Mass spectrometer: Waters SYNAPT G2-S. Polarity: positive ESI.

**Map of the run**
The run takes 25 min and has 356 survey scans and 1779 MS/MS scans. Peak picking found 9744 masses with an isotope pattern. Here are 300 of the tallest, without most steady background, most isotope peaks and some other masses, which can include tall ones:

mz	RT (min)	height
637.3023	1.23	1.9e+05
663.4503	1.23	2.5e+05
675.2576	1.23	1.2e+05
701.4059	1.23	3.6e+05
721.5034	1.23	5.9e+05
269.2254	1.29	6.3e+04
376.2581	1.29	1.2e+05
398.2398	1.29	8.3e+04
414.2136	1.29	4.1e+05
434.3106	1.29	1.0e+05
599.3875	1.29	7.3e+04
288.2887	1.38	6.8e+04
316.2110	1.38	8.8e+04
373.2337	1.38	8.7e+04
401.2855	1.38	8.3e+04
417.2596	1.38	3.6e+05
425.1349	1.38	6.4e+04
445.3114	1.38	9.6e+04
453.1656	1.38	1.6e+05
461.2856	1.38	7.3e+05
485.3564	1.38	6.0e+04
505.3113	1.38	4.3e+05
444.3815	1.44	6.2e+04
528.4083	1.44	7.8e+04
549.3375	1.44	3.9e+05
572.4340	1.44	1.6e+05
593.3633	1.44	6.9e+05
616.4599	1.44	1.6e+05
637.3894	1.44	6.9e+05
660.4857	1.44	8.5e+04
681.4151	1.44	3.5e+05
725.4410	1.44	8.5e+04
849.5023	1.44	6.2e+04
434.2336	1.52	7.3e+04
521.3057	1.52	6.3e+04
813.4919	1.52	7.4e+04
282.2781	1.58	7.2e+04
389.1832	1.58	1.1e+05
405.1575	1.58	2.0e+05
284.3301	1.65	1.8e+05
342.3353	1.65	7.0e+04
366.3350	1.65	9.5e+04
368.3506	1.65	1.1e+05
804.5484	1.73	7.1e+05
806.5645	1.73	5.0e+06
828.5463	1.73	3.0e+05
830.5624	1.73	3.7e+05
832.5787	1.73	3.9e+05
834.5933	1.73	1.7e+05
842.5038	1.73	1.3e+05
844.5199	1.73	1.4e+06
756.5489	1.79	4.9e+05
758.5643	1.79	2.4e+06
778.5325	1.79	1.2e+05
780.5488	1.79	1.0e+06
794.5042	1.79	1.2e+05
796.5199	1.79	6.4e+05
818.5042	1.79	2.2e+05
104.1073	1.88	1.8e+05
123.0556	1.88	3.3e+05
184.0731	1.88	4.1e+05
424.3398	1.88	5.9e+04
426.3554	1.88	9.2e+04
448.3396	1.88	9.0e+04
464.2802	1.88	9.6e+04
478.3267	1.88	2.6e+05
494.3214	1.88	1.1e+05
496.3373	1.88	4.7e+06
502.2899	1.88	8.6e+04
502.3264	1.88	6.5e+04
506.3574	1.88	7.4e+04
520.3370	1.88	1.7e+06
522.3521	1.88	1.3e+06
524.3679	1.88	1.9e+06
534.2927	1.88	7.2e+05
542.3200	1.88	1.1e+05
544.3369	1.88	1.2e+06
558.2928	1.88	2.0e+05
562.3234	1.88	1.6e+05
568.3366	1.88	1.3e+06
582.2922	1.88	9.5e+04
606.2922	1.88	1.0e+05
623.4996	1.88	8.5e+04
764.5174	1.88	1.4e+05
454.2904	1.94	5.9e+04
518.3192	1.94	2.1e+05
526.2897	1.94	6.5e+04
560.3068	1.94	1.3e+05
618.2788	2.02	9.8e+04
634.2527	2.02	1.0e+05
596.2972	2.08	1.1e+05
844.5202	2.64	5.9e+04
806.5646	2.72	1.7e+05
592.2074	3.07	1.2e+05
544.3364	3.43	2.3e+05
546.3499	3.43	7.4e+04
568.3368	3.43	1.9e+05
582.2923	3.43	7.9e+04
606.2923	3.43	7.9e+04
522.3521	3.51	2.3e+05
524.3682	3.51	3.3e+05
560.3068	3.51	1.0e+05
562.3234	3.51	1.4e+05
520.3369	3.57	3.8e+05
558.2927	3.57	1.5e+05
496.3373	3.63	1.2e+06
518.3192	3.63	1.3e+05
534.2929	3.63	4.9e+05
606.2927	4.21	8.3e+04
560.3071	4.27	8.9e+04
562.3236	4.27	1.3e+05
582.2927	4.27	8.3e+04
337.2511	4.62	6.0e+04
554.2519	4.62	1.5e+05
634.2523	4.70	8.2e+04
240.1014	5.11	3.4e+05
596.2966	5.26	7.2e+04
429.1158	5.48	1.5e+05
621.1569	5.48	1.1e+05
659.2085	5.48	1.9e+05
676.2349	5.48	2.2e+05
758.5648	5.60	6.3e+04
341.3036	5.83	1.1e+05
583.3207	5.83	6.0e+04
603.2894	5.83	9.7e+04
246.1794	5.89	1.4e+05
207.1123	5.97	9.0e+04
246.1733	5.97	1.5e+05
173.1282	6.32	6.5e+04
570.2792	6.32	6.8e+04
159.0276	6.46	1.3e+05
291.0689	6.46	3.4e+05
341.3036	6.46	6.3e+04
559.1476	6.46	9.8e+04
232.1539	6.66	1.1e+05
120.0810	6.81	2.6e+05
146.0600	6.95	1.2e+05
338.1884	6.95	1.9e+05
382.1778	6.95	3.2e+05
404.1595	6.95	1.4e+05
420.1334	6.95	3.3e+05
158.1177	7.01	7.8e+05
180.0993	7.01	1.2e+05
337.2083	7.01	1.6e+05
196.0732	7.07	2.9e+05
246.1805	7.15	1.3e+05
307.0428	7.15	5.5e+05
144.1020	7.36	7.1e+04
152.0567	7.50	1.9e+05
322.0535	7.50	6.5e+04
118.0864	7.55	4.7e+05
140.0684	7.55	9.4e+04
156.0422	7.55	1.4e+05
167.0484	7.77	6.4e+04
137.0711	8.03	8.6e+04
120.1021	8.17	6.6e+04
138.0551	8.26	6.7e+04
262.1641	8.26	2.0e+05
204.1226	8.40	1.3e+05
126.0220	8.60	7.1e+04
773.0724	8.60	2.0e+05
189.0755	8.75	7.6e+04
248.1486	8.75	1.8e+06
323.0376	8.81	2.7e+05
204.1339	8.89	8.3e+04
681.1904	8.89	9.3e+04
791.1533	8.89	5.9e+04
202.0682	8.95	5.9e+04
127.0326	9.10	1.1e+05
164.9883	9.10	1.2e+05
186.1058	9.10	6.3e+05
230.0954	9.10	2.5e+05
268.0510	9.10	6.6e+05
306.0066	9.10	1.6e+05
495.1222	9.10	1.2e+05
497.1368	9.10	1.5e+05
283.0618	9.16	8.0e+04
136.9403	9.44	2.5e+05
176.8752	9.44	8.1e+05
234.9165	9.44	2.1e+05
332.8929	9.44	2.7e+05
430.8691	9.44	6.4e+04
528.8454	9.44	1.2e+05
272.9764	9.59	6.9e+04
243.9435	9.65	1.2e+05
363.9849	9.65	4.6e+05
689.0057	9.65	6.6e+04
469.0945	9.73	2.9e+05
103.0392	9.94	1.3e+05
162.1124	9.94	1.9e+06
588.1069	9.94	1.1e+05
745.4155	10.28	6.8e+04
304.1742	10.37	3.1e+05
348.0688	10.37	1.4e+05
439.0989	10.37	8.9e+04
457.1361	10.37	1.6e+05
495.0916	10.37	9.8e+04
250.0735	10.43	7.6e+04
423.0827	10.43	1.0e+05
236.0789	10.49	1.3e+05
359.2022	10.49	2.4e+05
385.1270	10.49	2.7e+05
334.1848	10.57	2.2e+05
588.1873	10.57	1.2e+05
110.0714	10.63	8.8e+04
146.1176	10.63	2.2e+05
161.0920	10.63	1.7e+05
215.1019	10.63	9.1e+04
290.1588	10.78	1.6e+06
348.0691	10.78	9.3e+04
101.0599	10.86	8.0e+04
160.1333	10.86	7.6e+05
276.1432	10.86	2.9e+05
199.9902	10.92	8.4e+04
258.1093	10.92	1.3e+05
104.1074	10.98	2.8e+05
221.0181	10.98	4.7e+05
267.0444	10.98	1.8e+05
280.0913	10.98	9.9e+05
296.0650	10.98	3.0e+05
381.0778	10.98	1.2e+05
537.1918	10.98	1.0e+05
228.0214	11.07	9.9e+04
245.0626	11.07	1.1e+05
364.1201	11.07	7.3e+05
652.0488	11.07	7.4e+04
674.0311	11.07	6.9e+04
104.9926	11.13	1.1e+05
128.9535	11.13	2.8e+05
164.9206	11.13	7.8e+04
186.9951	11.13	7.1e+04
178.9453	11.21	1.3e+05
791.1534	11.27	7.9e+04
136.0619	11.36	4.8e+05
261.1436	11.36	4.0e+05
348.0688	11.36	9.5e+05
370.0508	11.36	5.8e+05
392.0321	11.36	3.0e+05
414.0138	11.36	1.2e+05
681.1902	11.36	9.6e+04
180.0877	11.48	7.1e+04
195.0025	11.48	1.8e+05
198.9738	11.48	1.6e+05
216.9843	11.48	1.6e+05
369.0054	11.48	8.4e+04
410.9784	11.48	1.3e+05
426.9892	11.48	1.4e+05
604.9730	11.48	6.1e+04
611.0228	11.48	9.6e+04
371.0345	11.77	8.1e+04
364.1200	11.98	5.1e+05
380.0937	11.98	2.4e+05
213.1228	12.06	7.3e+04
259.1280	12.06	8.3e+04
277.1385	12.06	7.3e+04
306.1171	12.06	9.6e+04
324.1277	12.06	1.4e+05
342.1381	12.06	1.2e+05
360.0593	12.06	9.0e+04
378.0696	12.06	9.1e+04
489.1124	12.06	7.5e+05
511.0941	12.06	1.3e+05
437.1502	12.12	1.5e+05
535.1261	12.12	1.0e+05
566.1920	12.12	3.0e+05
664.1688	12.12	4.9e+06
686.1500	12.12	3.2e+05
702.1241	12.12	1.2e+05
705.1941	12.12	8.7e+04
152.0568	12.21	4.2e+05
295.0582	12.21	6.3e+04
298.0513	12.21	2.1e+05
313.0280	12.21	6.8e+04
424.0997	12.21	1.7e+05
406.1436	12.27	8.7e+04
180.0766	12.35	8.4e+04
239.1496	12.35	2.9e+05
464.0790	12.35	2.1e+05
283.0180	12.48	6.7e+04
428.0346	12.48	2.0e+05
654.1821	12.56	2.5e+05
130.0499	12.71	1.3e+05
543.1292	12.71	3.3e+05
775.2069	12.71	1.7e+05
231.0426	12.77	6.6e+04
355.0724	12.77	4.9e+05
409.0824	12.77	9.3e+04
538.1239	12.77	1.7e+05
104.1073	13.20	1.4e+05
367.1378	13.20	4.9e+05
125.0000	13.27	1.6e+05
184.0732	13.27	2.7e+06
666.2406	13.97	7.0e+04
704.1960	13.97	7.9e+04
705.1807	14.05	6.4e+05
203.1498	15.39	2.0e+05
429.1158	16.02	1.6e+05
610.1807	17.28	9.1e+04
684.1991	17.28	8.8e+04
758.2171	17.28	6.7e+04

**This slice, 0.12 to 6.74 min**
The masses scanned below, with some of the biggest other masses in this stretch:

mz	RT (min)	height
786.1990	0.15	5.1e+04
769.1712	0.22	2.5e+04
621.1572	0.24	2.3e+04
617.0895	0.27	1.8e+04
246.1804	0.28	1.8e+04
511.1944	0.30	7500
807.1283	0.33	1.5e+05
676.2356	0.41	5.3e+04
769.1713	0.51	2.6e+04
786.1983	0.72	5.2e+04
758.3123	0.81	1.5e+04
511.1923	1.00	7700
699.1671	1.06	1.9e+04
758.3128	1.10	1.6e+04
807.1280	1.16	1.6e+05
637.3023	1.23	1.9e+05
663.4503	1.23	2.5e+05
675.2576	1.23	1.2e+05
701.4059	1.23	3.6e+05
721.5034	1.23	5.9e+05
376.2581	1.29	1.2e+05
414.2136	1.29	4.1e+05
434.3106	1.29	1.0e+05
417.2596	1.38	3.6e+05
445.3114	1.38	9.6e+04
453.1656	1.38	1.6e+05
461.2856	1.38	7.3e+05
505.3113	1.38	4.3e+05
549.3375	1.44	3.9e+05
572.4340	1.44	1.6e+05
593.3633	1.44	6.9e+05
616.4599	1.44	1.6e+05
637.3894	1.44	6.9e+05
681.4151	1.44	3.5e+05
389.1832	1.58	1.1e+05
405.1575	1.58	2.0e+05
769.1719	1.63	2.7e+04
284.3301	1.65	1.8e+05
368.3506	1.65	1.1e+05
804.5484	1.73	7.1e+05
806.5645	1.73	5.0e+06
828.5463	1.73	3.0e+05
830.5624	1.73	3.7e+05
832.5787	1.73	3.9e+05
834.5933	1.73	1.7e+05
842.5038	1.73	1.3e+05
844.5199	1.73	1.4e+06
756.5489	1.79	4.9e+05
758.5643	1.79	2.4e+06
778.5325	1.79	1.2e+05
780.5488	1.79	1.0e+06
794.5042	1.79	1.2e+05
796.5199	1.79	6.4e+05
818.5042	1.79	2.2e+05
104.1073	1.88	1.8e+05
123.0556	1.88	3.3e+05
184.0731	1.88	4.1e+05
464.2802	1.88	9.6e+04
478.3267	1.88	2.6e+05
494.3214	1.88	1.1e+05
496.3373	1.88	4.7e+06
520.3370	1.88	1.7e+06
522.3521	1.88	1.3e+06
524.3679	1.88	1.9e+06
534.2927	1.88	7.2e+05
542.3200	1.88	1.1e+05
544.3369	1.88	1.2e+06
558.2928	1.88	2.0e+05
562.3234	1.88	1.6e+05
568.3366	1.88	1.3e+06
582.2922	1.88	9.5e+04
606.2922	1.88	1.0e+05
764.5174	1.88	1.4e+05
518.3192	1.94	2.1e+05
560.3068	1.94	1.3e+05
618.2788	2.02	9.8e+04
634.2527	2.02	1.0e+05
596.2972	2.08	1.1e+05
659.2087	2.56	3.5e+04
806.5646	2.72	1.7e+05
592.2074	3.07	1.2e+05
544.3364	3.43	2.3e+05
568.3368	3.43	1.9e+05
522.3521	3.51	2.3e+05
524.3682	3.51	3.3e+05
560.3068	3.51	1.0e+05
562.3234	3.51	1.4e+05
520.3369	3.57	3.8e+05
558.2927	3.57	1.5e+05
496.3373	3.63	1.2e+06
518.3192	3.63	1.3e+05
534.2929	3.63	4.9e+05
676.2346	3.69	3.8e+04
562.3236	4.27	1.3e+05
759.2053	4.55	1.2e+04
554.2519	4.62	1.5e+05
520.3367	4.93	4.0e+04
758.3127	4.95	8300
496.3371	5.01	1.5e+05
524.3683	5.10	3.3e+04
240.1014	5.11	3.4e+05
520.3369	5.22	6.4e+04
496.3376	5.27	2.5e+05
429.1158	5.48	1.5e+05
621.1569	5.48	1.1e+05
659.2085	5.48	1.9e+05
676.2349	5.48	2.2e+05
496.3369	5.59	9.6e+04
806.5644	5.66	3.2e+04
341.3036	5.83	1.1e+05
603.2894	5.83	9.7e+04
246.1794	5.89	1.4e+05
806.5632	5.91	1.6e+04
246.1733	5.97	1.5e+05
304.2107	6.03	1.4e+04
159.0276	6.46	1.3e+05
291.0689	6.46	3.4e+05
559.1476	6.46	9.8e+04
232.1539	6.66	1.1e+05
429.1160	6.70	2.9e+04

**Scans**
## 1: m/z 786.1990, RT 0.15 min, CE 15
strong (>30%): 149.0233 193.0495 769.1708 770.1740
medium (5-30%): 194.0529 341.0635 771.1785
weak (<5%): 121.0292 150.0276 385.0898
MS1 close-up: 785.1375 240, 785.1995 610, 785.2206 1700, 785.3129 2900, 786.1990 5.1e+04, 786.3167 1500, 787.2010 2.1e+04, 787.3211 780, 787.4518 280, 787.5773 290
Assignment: Ion formula probably C40H36NO16+. (p = 0.84)

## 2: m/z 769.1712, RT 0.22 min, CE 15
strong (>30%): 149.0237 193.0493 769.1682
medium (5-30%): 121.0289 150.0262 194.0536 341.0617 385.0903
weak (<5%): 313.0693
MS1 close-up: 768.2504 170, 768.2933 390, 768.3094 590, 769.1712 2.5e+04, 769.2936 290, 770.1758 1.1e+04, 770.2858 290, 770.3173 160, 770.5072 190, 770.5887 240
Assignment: [M+H]+ of C40H32O16; best candidate, uncertain: O=C1OCCOC(=O)c2ccc(cc2)C(=O)OCCOC(=O)c2ccc(cc2)C(=O)OCCOC(=O)c2ccc(cc2)C(=O)OCCOC(=O)c2ccc1cc2. (p = 0.54).
Peaks: 769.1682 C40H33O16+ precursor | 121.0289 C7H5O2+
Structure candidates for C40H32O16 [M+H]+, most likely first: 54% O=C1OCCOC(=O)c2ccc(cc2)C(=O)OCCOC(=O)c2ccc(cc2)C(=O)OCCOC(=O)c2ccc(cc2)C(=O)OCCOC(=O)c2ccc1cc2 | 46% not listed

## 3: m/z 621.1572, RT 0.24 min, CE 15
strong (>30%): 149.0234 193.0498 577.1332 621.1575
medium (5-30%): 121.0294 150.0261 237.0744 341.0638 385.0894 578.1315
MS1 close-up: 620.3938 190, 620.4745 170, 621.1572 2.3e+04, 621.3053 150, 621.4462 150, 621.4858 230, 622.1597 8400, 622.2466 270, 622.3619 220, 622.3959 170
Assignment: [M+H]+ of C32H28O13; best candidate, uncertain: O=C1OCCOCCOC(=O)c2ccc(cc2)C(=O)OCCOC(=O)c2ccc(cc2)C(=O)OCCOC(=O)c2ccc1cc2. (p = 0.57).
Peaks: 621.1575 C32H29O13+ precursor | 577.1332 C30H25O12+ (loss of C2H4O) | 121.0294 C7H5O2+
Structure candidates for C32H28O13 [M+H]+, most likely first: 57% O=C1OCCOCCOC(=O)c2ccc(cc2)C(=O)OCCOC(=O)c2ccc(cc2)C(=O)OCCOC(=O)c2ccc1cc2 | 43% not listed

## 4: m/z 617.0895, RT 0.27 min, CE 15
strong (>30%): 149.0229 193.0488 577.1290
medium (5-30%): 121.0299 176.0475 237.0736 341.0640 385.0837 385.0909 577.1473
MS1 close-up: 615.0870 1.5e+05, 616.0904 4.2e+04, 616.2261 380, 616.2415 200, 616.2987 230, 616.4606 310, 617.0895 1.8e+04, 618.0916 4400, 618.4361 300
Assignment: Unassigned.

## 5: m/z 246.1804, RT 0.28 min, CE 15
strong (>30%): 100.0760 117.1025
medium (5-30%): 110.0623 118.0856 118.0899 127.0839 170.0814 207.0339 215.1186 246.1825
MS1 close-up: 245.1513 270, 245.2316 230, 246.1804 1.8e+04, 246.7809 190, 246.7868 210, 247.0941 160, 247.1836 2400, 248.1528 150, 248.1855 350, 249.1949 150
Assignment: Fragments with one fitting formula: 117.1025 C5H13N2O+, 100.0760 C5H10NO+.

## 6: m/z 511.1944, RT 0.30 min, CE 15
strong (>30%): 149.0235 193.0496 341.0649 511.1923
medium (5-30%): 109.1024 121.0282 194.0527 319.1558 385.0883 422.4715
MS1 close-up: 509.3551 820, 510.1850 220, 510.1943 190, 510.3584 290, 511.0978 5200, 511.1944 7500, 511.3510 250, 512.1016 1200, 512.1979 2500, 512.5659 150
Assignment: Ranked ion formulas (unconfirmed): C24H30F3N4O3S+ 0.22. Fragments with one fitting formula: 121.0282 C7H5O2+. The spectrum may be mixed.

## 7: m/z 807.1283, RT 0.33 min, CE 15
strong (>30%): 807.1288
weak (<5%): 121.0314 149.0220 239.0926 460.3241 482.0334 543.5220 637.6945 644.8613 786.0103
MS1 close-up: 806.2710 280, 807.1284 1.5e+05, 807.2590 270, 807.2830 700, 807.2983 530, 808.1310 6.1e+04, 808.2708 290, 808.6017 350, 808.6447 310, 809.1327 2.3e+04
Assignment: Ion formula probably C40H32KO16+. This ion alone may not settle the call.

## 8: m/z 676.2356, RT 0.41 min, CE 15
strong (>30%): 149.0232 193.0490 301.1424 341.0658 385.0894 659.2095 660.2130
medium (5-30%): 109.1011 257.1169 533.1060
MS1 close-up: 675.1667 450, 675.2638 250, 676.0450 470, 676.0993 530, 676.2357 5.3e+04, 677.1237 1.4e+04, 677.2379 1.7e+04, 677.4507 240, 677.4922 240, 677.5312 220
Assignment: Fragments with one fitting formula: 109.1011 C8H13+.

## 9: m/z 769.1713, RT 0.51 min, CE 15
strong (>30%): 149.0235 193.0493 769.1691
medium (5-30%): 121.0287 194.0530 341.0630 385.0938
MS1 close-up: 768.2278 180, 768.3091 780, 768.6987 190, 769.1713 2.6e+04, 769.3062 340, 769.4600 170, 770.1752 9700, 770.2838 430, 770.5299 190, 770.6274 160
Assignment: [M+H]+ of C40H32O16; best candidate, uncertain: O=C1OCCOC(=O)c2ccc(cc2)C(=O)OCCOC(=O)c2ccc(cc2)C(=O)OCCOC(=O)c2ccc(cc2)C(=O)OCCOC(=O)c2ccc1cc2. (p = 0.54).
Peaks: 769.1691 C40H33O16+ precursor | 121.0287 C7H5O2+
Structure candidates for C40H32O16 [M+H]+, most likely first: 54% O=C1OCCOC(=O)c2ccc(cc2)C(=O)OCCOC(=O)c2ccc(cc2)C(=O)OCCOC(=O)c2ccc(cc2)C(=O)OCCOC(=O)c2ccc1cc2 | 46% not listed

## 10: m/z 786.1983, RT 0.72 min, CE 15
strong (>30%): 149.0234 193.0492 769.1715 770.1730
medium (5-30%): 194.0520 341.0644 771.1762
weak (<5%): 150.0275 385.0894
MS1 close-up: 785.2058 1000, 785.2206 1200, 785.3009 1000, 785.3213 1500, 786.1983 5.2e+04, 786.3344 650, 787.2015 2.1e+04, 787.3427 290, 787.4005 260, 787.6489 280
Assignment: Ion formula probably C40H36NO16+. (p = 0.84)

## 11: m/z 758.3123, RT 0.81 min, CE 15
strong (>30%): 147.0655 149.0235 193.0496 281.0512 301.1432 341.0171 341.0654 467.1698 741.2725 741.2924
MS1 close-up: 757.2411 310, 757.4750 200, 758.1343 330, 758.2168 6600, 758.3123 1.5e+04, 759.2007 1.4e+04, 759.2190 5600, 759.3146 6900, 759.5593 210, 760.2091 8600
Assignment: Mass differences fit NH3 to 741.2924. Fragments with one fitting formula: 147.0655 C6H11O4+.

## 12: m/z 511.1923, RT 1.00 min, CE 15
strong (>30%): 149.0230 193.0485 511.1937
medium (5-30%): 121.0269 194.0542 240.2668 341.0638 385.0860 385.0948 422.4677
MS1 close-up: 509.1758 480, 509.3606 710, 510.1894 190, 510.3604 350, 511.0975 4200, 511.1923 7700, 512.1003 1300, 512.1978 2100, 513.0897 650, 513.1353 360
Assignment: No confident match or formula.

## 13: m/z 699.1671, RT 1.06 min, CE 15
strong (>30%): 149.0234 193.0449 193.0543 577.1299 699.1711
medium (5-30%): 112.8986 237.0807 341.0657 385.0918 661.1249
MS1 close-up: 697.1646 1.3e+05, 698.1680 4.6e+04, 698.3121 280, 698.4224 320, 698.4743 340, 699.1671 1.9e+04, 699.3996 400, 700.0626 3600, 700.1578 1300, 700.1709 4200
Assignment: No annotation.

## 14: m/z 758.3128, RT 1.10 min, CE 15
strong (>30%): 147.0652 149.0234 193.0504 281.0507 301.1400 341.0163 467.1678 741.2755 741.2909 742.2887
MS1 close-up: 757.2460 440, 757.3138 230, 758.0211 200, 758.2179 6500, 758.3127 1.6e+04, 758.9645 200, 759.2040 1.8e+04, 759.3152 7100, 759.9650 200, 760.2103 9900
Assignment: Mass differences fit NH3 to 741.2909. Fragments with one fitting formula: 147.0652 C6H11O4+.

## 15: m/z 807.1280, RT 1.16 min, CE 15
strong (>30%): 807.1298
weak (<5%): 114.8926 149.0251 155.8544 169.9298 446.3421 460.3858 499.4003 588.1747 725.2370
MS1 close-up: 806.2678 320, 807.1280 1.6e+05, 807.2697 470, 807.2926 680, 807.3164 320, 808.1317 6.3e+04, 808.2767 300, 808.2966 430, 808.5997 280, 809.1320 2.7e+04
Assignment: Ion formula probably C40H32KO16+. This ion alone may not settle the call.

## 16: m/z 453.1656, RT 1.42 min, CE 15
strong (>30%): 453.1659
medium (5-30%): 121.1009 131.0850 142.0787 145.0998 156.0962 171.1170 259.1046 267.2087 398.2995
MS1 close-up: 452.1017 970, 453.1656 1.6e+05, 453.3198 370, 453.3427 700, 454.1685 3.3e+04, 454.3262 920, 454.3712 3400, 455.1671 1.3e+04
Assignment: Fragments with one fitting formula: 171.1170 C13H15+, 121.1009 C9H13+.

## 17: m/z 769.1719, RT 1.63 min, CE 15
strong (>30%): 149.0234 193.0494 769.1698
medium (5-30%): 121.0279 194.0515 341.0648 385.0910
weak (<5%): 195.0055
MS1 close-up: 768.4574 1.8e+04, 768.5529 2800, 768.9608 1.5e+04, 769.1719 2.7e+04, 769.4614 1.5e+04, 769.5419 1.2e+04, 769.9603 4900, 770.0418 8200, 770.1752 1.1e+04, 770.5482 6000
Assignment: [M+H]+ of C40H32O16; best candidate, uncertain: O=C1OCCOC(=O)c2ccc(cc2)C(=O)OCCOC(=O)c2ccc(cc2)C(=O)OCCOC(=O)c2ccc(cc2)C(=O)OCCOC(=O)c2ccc1cc2. (p = 0.54) The spectrum may be mixed.
Peaks: 769.1698 C40H33O16+ precursor | 121.0279 C7H5O2+
Structure candidates for C40H32O16 [M+H]+, most likely first: 54% O=C1OCCOC(=O)c2ccc(cc2)C(=O)OCCOC(=O)c2ccc(cc2)C(=O)OCCOC(=O)c2ccc(cc2)C(=O)OCCOC(=O)c2ccc1cc2 | 46% not listed

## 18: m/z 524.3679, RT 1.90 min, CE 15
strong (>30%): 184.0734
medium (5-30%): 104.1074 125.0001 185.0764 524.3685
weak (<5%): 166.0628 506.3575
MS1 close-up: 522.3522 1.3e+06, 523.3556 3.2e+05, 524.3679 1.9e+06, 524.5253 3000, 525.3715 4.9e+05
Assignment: Lipid: LPC 18:0 (C26H54NO7P, [M+H]+). The spectrum gives chain length, not branching or attachment site.
Peaks: 524.3685 C26H55NO7P+ precursor | 184.0734 C5H15NO4P+ | 125.0001 C2H6O4P+ | 104.1074 C5H14NO+

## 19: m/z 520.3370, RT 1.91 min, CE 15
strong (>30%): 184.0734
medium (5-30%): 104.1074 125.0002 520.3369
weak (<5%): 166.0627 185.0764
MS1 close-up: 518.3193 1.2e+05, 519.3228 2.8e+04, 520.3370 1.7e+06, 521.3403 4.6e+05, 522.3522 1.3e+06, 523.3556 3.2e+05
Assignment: LPC 18:2, C26H50NO7P, [M+H]+; lysophosphatidylcholine by its class-specific fragments.
Peaks: 520.3369 C26H51NO7P+ precursor | 184.0734 C5H15NO4P+ | 125.0002 C2H6O4P+ | 104.1074 C5H14NO+

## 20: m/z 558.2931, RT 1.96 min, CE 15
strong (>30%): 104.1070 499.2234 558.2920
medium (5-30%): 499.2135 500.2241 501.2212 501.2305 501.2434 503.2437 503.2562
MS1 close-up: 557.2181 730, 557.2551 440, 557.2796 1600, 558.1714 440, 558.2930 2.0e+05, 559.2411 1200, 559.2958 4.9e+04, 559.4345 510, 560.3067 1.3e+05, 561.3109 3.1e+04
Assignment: Appears at about the same time as scan 19, and the two masses fit one molecule, C26H50NO7P, as [M+H]+ there and [M+K]+ here. Tentatively the lipid LPC 18:2 (C26H50NO7P, [M+K]+). (p = 0.62).
Peaks: 558.2920 C26H50KNO7P+ precursor | 503.2562 C26H43KNO4P+• | 499.2234 C23H41KO7P+ (loss of C3H9N) | 104.1070 C5H14NO+

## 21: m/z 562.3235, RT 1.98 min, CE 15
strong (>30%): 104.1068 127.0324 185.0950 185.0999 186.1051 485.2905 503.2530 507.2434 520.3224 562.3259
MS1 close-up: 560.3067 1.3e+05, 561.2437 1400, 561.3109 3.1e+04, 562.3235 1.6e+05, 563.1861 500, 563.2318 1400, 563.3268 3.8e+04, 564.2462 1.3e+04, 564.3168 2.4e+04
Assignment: Elutes with scan 18, and the two masses fit one molecule, C26H54NO7P, as [M+H]+ there and [M+K]+ here. The ion is then C26H54KNO7P+.

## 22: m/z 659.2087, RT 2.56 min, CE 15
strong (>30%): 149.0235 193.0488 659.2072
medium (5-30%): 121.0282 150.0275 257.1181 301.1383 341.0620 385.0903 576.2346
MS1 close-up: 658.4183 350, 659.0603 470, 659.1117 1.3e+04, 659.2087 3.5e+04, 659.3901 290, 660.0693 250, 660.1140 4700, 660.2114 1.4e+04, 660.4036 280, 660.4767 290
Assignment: Fragments with one fitting formula: 121.0282 C7H5O2+.

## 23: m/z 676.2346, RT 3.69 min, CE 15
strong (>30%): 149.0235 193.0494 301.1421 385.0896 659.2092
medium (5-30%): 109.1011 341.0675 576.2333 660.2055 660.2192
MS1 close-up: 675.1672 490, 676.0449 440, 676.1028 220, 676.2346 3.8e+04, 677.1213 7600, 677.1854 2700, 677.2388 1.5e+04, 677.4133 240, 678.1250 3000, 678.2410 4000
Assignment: Fragments with one fitting formula: 109.1011 C8H13+.

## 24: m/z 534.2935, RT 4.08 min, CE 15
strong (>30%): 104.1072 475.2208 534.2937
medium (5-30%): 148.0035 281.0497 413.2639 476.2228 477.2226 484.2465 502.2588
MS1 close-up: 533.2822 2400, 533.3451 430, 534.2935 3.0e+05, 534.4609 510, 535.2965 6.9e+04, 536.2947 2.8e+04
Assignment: Ion formula probably C24H50KNO7P+.

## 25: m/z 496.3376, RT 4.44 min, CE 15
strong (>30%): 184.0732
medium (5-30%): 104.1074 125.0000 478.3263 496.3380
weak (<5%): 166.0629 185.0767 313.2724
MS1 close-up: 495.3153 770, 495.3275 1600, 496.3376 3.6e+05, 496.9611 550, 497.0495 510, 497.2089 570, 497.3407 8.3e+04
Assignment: This mass peaks at the same time as that of scan 24, and the two masses fit one molecule, C24H50NO7P, as [M+K]+ there and [M+H]+ here. Fragments are those of a lysophosphatidylcholine. Mass fits LPC 16:0, C24H50NO7P, as [M+H]+.
Peaks: 496.3380 C24H51NO7P+ precursor | 184.0732 C5H15NO4P+ | 166.0629 C5H13NO3P+ | 125.0000 C2H6O4P+ | 104.1074 C5H14NO+

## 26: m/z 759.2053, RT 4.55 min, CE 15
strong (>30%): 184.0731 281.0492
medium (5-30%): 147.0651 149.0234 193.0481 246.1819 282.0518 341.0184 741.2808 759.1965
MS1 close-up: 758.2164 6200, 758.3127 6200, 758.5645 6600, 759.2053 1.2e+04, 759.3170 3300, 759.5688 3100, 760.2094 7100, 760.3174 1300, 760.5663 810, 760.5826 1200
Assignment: Fragments with one fitting formula: 147.0651 C6H11O4+. The spectrum may be mixed.

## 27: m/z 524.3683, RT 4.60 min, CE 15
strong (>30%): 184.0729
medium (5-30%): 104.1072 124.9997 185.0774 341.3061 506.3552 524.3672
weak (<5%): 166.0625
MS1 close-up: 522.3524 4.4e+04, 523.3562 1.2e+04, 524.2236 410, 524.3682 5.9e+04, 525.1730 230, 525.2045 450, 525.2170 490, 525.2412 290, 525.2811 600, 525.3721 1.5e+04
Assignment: Level 3: LPC 18:0 | C26H54NO7P | [M+H]+. Branching and the place of the chain on the backbone are not determined.
Peaks: 524.3672 C26H55NO7P+ precursor | 341.3061 C21H41O3+ (loss of C5H14NO4P) | 184.0729 C5H15NO4P+ | 166.0625 C5H13NO3P+ | 124.9997 C2H6O4P+ | 104.1072 C5H14NO+

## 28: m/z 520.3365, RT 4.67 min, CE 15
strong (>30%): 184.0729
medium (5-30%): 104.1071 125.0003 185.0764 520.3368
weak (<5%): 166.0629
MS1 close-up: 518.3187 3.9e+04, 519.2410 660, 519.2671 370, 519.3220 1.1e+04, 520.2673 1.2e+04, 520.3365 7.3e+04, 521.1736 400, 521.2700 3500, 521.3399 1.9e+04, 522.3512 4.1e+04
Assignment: LPC 18:2, C26H50NO7P, [M+H]+; lysophosphatidylcholine by its class-specific fragments.
Peaks: 520.3368 C26H51NO7P+ precursor | 184.0729 C5H15NO4P+ | 166.0629 C5H13NO3P+ | 125.0003 C2H6O4P+ | 104.1071 C5H14NO+

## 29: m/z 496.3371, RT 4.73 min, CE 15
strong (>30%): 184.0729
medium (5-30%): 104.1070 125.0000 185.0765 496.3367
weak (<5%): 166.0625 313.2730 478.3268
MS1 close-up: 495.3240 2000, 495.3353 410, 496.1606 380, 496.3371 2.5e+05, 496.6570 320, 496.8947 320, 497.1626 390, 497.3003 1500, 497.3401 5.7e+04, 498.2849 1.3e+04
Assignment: This mass peaks at the same time as that of scan 24, and the two masses fit one molecule, C24H50NO7P, as [M+K]+ there and [M+H]+ here. lysophosphatidylcholine; LPC 16:0; C24H50NO7P; [M+H]+. The spectrum gives chain length, not branching or attachment site.
Peaks: 496.3367 C24H51NO7P+ precursor | 184.0729 C5H15NO4P+ | 125.0000 C2H6O4P+ | 104.1070 C5H14NO+

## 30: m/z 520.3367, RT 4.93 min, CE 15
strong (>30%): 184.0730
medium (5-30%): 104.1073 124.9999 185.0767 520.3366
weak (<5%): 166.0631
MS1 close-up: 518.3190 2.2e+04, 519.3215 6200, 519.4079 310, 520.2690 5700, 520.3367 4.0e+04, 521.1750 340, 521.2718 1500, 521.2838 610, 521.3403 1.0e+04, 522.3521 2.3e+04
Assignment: Level 3: LPC 18:2 | C26H50NO7P | [M+H]+. Double-bond position and branching are not determined.
Peaks: 520.3366 C26H51NO7P+ precursor | 184.0730 C5H15NO4P+ | 124.9999 C2H6O4P+ | 104.1073 C5H14NO+

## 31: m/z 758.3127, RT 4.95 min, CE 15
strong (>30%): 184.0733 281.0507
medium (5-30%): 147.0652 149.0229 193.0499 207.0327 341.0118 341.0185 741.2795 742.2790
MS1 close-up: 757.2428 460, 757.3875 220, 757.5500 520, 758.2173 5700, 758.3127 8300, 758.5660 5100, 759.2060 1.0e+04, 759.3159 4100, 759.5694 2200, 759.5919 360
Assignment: Fragments with one fitting formula: 147.0652 C6H11O4+. The spectrum may be mixed.

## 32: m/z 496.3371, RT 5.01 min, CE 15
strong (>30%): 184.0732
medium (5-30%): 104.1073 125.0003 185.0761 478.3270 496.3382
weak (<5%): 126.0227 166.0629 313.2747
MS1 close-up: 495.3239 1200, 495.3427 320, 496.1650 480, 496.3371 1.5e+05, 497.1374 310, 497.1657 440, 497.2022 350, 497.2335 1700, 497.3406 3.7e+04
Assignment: LPC 16:0, C24H50NO7P, [M+H]+; lysophosphatidylcholine by its class-specific fragments. The spectrum gives chain length, not branching or attachment site.
Peaks: 496.3382 C24H51NO7P+ precursor | 313.2747 C19H37O3+ (loss of C5H14NO4P) | 184.0732 C5H15NO4P+ | 166.0629 C5H13NO3P+ | 125.0003 C2H6O4P+ | 104.1073 C5H14NO+

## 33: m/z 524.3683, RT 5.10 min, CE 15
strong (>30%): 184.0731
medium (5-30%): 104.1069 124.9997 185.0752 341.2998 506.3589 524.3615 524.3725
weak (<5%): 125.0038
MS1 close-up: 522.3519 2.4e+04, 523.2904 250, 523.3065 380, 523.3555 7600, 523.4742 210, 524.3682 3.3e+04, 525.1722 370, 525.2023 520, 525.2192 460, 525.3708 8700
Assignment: Fragments are those of a lysophosphatidylcholine. Mass fits LPC 18:0, C26H54NO7P, as [M+H]+.
Peaks: 524.3725 C26H55NO7P+ precursor | 184.0731 C5H15NO4P+ | 124.9997 C2H6O4P+ | 104.1069 C5H14NO+

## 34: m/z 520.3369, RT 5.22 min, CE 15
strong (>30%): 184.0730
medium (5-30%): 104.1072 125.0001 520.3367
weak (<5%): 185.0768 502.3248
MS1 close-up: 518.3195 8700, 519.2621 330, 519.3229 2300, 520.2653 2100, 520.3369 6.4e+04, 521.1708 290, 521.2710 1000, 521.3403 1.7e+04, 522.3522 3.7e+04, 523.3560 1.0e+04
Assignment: LPC 18:2, C26H50NO7P, [M+H]+; lysophosphatidylcholine by its class-specific fragments. Double-bond position and branching are not determined.
Peaks: 520.3367 C26H51NO7P+ precursor | 184.0730 C5H15NO4P+ | 125.0001 C2H6O4P+ | 104.1072 C5H14NO+

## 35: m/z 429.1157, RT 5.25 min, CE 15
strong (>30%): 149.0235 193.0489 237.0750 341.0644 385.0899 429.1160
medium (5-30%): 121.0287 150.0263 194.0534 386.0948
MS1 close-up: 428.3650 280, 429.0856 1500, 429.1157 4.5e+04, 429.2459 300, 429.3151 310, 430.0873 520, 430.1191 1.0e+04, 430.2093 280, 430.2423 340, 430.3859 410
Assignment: Likely formula C22H20O9 ([M+H]+, ion C22H21O9+). (p = 0.95).
Peaks: 429.1160 C22H21O9+ precursor | 121.0287 C7H5O2+

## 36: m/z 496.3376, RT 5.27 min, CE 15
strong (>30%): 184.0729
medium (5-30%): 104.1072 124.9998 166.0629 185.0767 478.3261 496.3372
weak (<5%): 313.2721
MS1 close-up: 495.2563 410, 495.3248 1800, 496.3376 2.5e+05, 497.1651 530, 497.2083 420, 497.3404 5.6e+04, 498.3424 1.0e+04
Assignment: lysophosphatidylcholine; LPC 16:0; C24H50NO7P; [M+H]+. The spectrum gives chain length, not branching or attachment site.
Peaks: 496.3372 C24H51NO7P+ precursor | 184.0729 C5H15NO4P+ | 166.0629 C5H13NO3P+ | 124.9998 C2H6O4P+ | 104.1072 C5H14NO+

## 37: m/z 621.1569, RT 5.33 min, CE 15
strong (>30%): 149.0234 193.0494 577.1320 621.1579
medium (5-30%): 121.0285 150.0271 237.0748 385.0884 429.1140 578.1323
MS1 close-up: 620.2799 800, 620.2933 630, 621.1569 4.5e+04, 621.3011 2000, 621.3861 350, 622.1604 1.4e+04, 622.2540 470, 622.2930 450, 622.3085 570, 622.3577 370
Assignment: [M+H]+ of C32H28O13; best candidate, uncertain: O=C1OCCOCCOC(=O)c2ccc(cc2)C(=O)OCCOC(=O)c2ccc(cc2)C(=O)OCCOC(=O)c2ccc1cc2. (p = 0.57).
Peaks: 621.1579 C32H29O13+ precursor | 429.1140 C29H17O4+ | 121.0285 C7H5O2+
Structure candidates for C32H28O13 [M+H]+, most likely first: 57% O=C1OCCOCCOC(=O)c2ccc(cc2)C(=O)OCCOC(=O)c2ccc(cc2)C(=O)OCCOC(=O)c2ccc1cc2 | 43% not listed

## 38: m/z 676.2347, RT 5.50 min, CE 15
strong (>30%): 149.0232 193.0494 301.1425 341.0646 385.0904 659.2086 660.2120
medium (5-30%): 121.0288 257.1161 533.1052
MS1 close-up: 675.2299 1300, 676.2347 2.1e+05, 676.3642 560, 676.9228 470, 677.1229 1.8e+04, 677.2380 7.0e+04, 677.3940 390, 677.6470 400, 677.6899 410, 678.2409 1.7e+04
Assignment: Not annotated.

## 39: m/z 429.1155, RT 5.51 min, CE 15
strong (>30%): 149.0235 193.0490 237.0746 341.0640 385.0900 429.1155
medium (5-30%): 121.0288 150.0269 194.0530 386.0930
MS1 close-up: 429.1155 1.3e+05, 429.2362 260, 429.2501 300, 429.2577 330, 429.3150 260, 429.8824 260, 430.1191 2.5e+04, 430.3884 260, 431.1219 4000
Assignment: No confident match or formula.

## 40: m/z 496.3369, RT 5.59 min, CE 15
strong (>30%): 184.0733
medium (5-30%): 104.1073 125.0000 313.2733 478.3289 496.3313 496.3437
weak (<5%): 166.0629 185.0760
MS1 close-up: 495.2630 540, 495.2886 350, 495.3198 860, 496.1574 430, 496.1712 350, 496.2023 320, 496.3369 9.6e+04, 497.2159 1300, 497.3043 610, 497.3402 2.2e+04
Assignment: Fragments are those of a lysophosphatidylcholine. Mass fits LPC 16:0, C24H50NO7P, as [M+H]+. Branching and the place of the chain on the backbone are not determined.
Peaks: 496.3437 C24H51NO7P+ precursor | 478.3289 C24H49NO6P+ (loss of H2O) | 313.2733 C19H37O3+ (loss of C5H14NO4P) | 184.0733 C5H15NO4P+ | 166.0629 C5H13NO3P+ | 125.0000 C2H6O4P+ | 104.1073 C5H14NO+

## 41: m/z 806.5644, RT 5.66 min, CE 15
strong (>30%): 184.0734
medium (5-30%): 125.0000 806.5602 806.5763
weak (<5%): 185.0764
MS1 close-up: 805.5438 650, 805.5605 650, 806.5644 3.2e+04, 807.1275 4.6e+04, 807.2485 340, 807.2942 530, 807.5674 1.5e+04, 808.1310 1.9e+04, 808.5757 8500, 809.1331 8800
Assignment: Likely formula C46H80NO8P ([M+H]+, ion C46H81NO8P+). (p = 0.94).
Peaks: 806.5763 C46H81NO8P+ precursor | 184.0734 C5H15NO4P+ | 125.0000 C2H6O4P+

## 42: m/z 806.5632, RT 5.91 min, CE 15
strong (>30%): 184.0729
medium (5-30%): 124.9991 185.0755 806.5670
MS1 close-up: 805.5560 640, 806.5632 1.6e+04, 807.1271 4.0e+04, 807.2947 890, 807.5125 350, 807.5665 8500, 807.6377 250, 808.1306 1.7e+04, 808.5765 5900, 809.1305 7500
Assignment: Likely formula C46H80NO8P ([M+H]+, ion C46H81NO8P+). (p = 0.94). Likely class: Glycerophospholipids.
Peaks: 806.5670 C46H81NO8P+ precursor | 184.0729 C5H15NO4P+ | 124.9991 C2H6O4P+

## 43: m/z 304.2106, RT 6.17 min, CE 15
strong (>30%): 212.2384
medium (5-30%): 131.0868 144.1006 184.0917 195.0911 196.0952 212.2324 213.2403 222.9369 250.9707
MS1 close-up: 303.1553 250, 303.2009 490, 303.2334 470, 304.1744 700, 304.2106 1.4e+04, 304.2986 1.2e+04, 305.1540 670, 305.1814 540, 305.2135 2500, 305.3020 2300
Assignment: Unassigned. The spectrum may be mixed.

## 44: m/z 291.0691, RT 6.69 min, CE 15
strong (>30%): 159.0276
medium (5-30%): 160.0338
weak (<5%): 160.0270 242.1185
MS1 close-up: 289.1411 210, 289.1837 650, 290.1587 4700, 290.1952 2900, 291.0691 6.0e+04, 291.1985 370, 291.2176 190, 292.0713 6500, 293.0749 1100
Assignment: [M+Na]+ of C10H12N4O5: Inosine, O=c1nc[nH]c2c1ncn2C1OC(CO)C(O)C1O, or an isomer much like it. (p = 0.90). Likely class: Purine nucleosides.
Peaks: 159.0276 C5H4N4NaO+ (loss of C5H8O4)
Structure candidates for C10H12N4O5 [M+Na]+, most likely first: 48% Inosine, O=c1nc[nH]c2c1ncn2C1OC(CO)C(O)C1O | 52% not listed

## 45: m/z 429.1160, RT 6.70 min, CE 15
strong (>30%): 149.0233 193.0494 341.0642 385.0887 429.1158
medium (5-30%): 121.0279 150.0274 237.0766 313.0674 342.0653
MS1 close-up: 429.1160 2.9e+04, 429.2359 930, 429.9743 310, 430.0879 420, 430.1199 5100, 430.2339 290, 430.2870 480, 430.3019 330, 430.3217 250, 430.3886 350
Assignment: Likely formula C22H20O9 ([M+H]+, ion C22H21O9+). (p = 0.95).
Peaks: 429.1158 C22H21O9+ precursor | 237.0766 C12H13O5+ (loss of C10H8O4) | 121.0279 C7H5O2+

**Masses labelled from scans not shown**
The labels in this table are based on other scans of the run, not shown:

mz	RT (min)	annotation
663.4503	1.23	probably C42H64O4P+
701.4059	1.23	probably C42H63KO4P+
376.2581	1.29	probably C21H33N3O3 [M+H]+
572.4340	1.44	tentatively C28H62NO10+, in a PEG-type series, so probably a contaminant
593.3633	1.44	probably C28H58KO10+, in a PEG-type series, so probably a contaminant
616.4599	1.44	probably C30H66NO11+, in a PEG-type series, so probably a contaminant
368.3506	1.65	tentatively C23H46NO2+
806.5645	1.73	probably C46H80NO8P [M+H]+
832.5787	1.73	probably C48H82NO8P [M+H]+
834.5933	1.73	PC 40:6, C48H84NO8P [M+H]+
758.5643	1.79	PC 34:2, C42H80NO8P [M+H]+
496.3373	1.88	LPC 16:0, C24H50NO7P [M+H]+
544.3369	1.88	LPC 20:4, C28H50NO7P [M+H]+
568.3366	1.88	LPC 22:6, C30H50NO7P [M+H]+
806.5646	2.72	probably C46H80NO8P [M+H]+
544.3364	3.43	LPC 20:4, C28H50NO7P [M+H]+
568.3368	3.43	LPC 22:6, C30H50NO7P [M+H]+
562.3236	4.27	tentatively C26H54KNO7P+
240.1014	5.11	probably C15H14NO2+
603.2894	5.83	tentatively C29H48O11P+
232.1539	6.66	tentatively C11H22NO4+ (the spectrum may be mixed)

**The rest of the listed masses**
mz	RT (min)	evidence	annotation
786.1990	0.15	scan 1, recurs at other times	tentatively C40H36NO16+ (perhaps background, or a peak's tail)
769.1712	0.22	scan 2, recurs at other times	tentatively O=C1OCCOC(=O)c2ccc(cc2)C(=O)OCCOC(=O)c2ccc(cc2)C(=O)OCCOC(=O)c2ccc(cc2)C(=O)OCCOC(=O)c2ccc1cc2, C40H32O16 [M+H]+, usually a lab contaminant (perhaps background, or a peak's tail)
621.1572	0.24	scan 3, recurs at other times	tentatively O=C1OCCOCCOC(=O)c2ccc(cc2)C(=O)OCCOC(=O)c2ccc(cc2)C(=O)OCCOC(=O)c2ccc1cc2, C32H28O13 [M+H]+, usually a lab contaminant (perhaps background, or a peak's tail)
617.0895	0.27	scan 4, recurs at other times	unassigned (perhaps background, or a peak's tail)
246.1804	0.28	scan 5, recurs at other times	unassigned (perhaps background, or a peak's tail)
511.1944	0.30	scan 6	unassigned
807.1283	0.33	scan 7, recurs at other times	tentatively C40H32KO16+ (perhaps background, or a peak's tail)
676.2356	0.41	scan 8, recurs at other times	unassigned (perhaps background, or a peak's tail)
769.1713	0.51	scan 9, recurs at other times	tentatively O=C1OCCOC(=O)c2ccc(cc2)C(=O)OCCOC(=O)c2ccc(cc2)C(=O)OCCOC(=O)c2ccc(cc2)C(=O)OCCOC(=O)c2ccc1cc2, C40H32O16 [M+H]+, usually a lab contaminant (perhaps background, or a peak's tail)
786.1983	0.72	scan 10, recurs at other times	tentatively C40H36NO16+ (perhaps background, or a peak's tail)
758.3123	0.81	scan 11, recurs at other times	unassigned (perhaps background, or a peak's tail)
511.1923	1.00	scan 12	unassigned
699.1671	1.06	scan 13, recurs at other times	unassigned (perhaps background, or a peak's tail)
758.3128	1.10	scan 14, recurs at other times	unassigned (perhaps background, or a peak's tail)
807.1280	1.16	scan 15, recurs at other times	tentatively C40H32KO16+ (perhaps background, or a peak's tail)
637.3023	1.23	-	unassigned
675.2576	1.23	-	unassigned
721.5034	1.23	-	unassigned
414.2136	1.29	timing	probably [M+K]+ of the molecule that gives 376.2581 (C21H33N3O3)
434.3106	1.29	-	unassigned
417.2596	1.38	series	probably an ethoxylated polymer, in a series 44.026 Da apart in neutral mass
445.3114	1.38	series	probably an ethoxylated polymer, in a series 44.026 Da apart in neutral mass
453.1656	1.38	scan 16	unassigned
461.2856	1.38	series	probably an ethoxylated polymer, in a series 44.026 Da apart in neutral mass
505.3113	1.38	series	probably an ethoxylated polymer, in a series 44.026 Da apart in neutral mass
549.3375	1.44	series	probably an ethoxylated polymer, in a series 44.026 Da apart in neutral mass
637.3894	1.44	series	probably an ethoxylated polymer, in a series 44.026 Da apart in neutral mass
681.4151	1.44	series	probably an ethoxylated polymer, in a series 44.026 Da apart in neutral mass
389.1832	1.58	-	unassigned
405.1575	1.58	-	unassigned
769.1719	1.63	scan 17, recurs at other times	tentatively O=C1OCCOC(=O)c2ccc(cc2)C(=O)OCCOC(=O)c2ccc(cc2)C(=O)OCCOC(=O)c2ccc(cc2)C(=O)OCCOC(=O)c2ccc1cc2, C40H32O16 [M+H]+ (the spectrum may be mixed), usually a lab contaminant (perhaps background, or a peak's tail)
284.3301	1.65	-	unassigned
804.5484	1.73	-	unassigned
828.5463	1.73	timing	probably [M+Na]+ of the molecule that gives 806.5645 (C46H80NO8P)
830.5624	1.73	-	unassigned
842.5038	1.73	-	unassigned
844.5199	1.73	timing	probably [M+K]+ of the molecule that gives 806.5645 (C46H80NO8P)
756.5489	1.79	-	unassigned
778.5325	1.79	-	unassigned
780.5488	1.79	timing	probably [M+Na]+ of the molecule that gives 758.5643 (PC 34:2)
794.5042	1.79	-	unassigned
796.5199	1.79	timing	probably [M+K]+ of the molecule that gives 758.5643 (PC 34:2)
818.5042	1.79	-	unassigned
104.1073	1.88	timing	probably an in-source fragment of the molecule that gives 524.3679 (LPC 18:0)
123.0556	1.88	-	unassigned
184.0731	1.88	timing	probably an in-source fragment of the molecule that gives 524.3679 (LPC 18:0)
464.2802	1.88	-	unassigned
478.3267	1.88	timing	probably [M+H-H2O]+ of the molecule that gives 496.3373 (LPC 16:0)
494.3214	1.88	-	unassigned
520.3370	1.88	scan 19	LPC 18:2, C26H50NO7P [M+H]+
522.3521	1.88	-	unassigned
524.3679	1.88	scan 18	LPC 18:0, C26H54NO7P [M+H]+
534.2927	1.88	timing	probably [M+K]+ of the molecule that gives 496.3373 (LPC 16:0)
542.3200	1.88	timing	probably [M+Na]+ of the molecule that gives 520.3370 (LPC 18:2)
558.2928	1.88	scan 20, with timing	probably [M+K]+ of the molecule that gives 520.3370 (LPC 18:2)
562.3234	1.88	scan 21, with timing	probably [M+K]+ of the molecule that gives 524.3679 (LPC 18:0)
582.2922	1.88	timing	probably [M+K]+ of the molecule that gives 544.3369 (LPC 20:4)
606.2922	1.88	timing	probably [M+K]+ of the molecule that gives 568.3366 (LPC 22:6)
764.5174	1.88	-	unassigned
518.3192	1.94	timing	probably [M+Na]+ of the molecule that gives 496.3373 (LPC 16:0)
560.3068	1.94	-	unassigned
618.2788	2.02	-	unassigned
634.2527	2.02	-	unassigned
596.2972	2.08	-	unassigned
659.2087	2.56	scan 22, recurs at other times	unassigned (perhaps background, or a peak's tail)
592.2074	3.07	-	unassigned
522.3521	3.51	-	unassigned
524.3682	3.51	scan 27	LPC 18:0, C26H54NO7P [M+H]+
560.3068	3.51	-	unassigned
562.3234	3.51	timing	probably [M+K]+ of the molecule that gives 524.3682 (LPC 18:0)
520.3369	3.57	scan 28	LPC 18:2, C26H50NO7P [M+H]+
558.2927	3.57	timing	probably [M+K]+ of the molecule that gives 520.3369 (LPC 18:2)
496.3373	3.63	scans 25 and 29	LPC 16:0, C24H50NO7P [M+H]+
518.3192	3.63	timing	probably [M+Na]+ of the molecule that gives 496.3373 (LPC 16:0)
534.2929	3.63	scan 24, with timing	probably [M+K]+ of the molecule that gives 496.3373 (LPC 16:0)
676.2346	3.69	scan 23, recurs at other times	unassigned (perhaps background, or a peak's tail)
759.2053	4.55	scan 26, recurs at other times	unassigned (perhaps background, or a peak's tail)
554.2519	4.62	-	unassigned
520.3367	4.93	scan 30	LPC 18:2, C26H50NO7P [M+H]+
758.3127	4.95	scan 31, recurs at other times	unassigned (perhaps background, or a peak's tail)
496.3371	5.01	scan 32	LPC 16:0, C24H50NO7P [M+H]+
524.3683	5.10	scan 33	LPC 18:0, C26H54NO7P [M+H]+
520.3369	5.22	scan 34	LPC 18:2, C26H50NO7P [M+H]+
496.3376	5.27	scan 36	LPC 16:0, C24H50NO7P [M+H]+
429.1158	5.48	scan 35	probably C22H20O9 [M+H]+
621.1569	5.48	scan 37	tentatively O=C1OCCOCCOC(=O)c2ccc(cc2)C(=O)OCCOC(=O)c2ccc(cc2)C(=O)OCCOC(=O)c2ccc1cc2, C32H28O13 [M+H]+, usually a lab contaminant
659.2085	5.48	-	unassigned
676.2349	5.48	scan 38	unassigned
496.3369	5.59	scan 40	LPC 16:0, C24H50NO7P [M+H]+
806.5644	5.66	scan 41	probably C46H80NO8P [M+H]+
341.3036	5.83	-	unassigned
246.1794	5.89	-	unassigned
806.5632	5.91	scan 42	probably C46H80NO8P [M+H]+
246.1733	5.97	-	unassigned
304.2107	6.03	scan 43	unassigned
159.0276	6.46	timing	probably an in-source fragment of the molecule that gives 291.0689 (Inosine or an isomer)
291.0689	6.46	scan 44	Inosine or an isomer, C10H12N4O5 [M+Na]+
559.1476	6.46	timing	probably [2M+Na]+ of the molecule that gives 291.0689 (Inosine or an isomer)
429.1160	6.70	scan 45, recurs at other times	probably C22H20O9 [M+H]+ (perhaps background, or a peak's tail)

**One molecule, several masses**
- At 1.29 min, 2 masses probably come from one molecule, C21H33N3O3: 376.2581 [M+H]+ and 414.2136 [M+K]+.
- At 1.73 min, 3 masses probably come from one molecule, C46H80NO8P: 806.5645 [M+H]+, 828.5463 [M+Na]+ and 844.5199 [M+K]+.
- At 1.79 min, 3 masses probably come from one molecule, PC 34:2 (C42H80NO8P): 758.5643 [M+H]+, 780.5488 [M+Na]+ and 796.5199 [M+K]+.
- At 1.88 min, 4 masses probably come from one molecule, LPC 18:0 (C26H54NO7P): 524.3679 [M+H]+, 562.3234 [M+K]+, 104.1073 fragment and 184.0731 fragment.
- At 1.88 min, 3 masses probably come from one molecule, LPC 18:2 (C26H50NO7P): 520.3370 [M+H]+, 542.3200 [M+Na]+ and 558.2928 [M+K]+.
- At 1.88 min, 4 masses probably come from one molecule, LPC 16:0 (C24H50NO7P): 496.3373 [M+H]+, 518.3192 [M+Na]+, 534.2927 [M+K]+ and 478.3267 [M+H-H2O]+.
- At 1.88 min, 2 masses probably come from one molecule, LPC 22:6 (C30H50NO7P): 568.3366 [M+H]+ and 606.2922 [M+K]+.
- At 1.88 min, 2 masses probably come from one molecule, LPC 20:4 (C28H50NO7P): 544.3369 [M+H]+ and 582.2922 [M+K]+.
- At 3.51 min, 2 masses probably come from one molecule, LPC 18:0 (C26H54NO7P): 524.3682 [M+H]+ and 562.3234 [M+K]+.
- At 3.57 min, 2 masses probably come from one molecule, LPC 18:2 (C26H50NO7P): 520.3369 [M+H]+ and 558.2927 [M+K]+.
- At 3.63 min, 3 masses probably come from one molecule, LPC 16:0 (C24H50NO7P): 496.3373 [M+H]+, 518.3192 [M+Na]+ and 534.2929 [M+K]+.
- At 6.46 min, 3 masses probably come from one molecule, Inosine or an isomer (C10H12N4O5): 291.0689 [M+Na]+, 559.1476 [2M+Na]+ and 159.0276 fragment.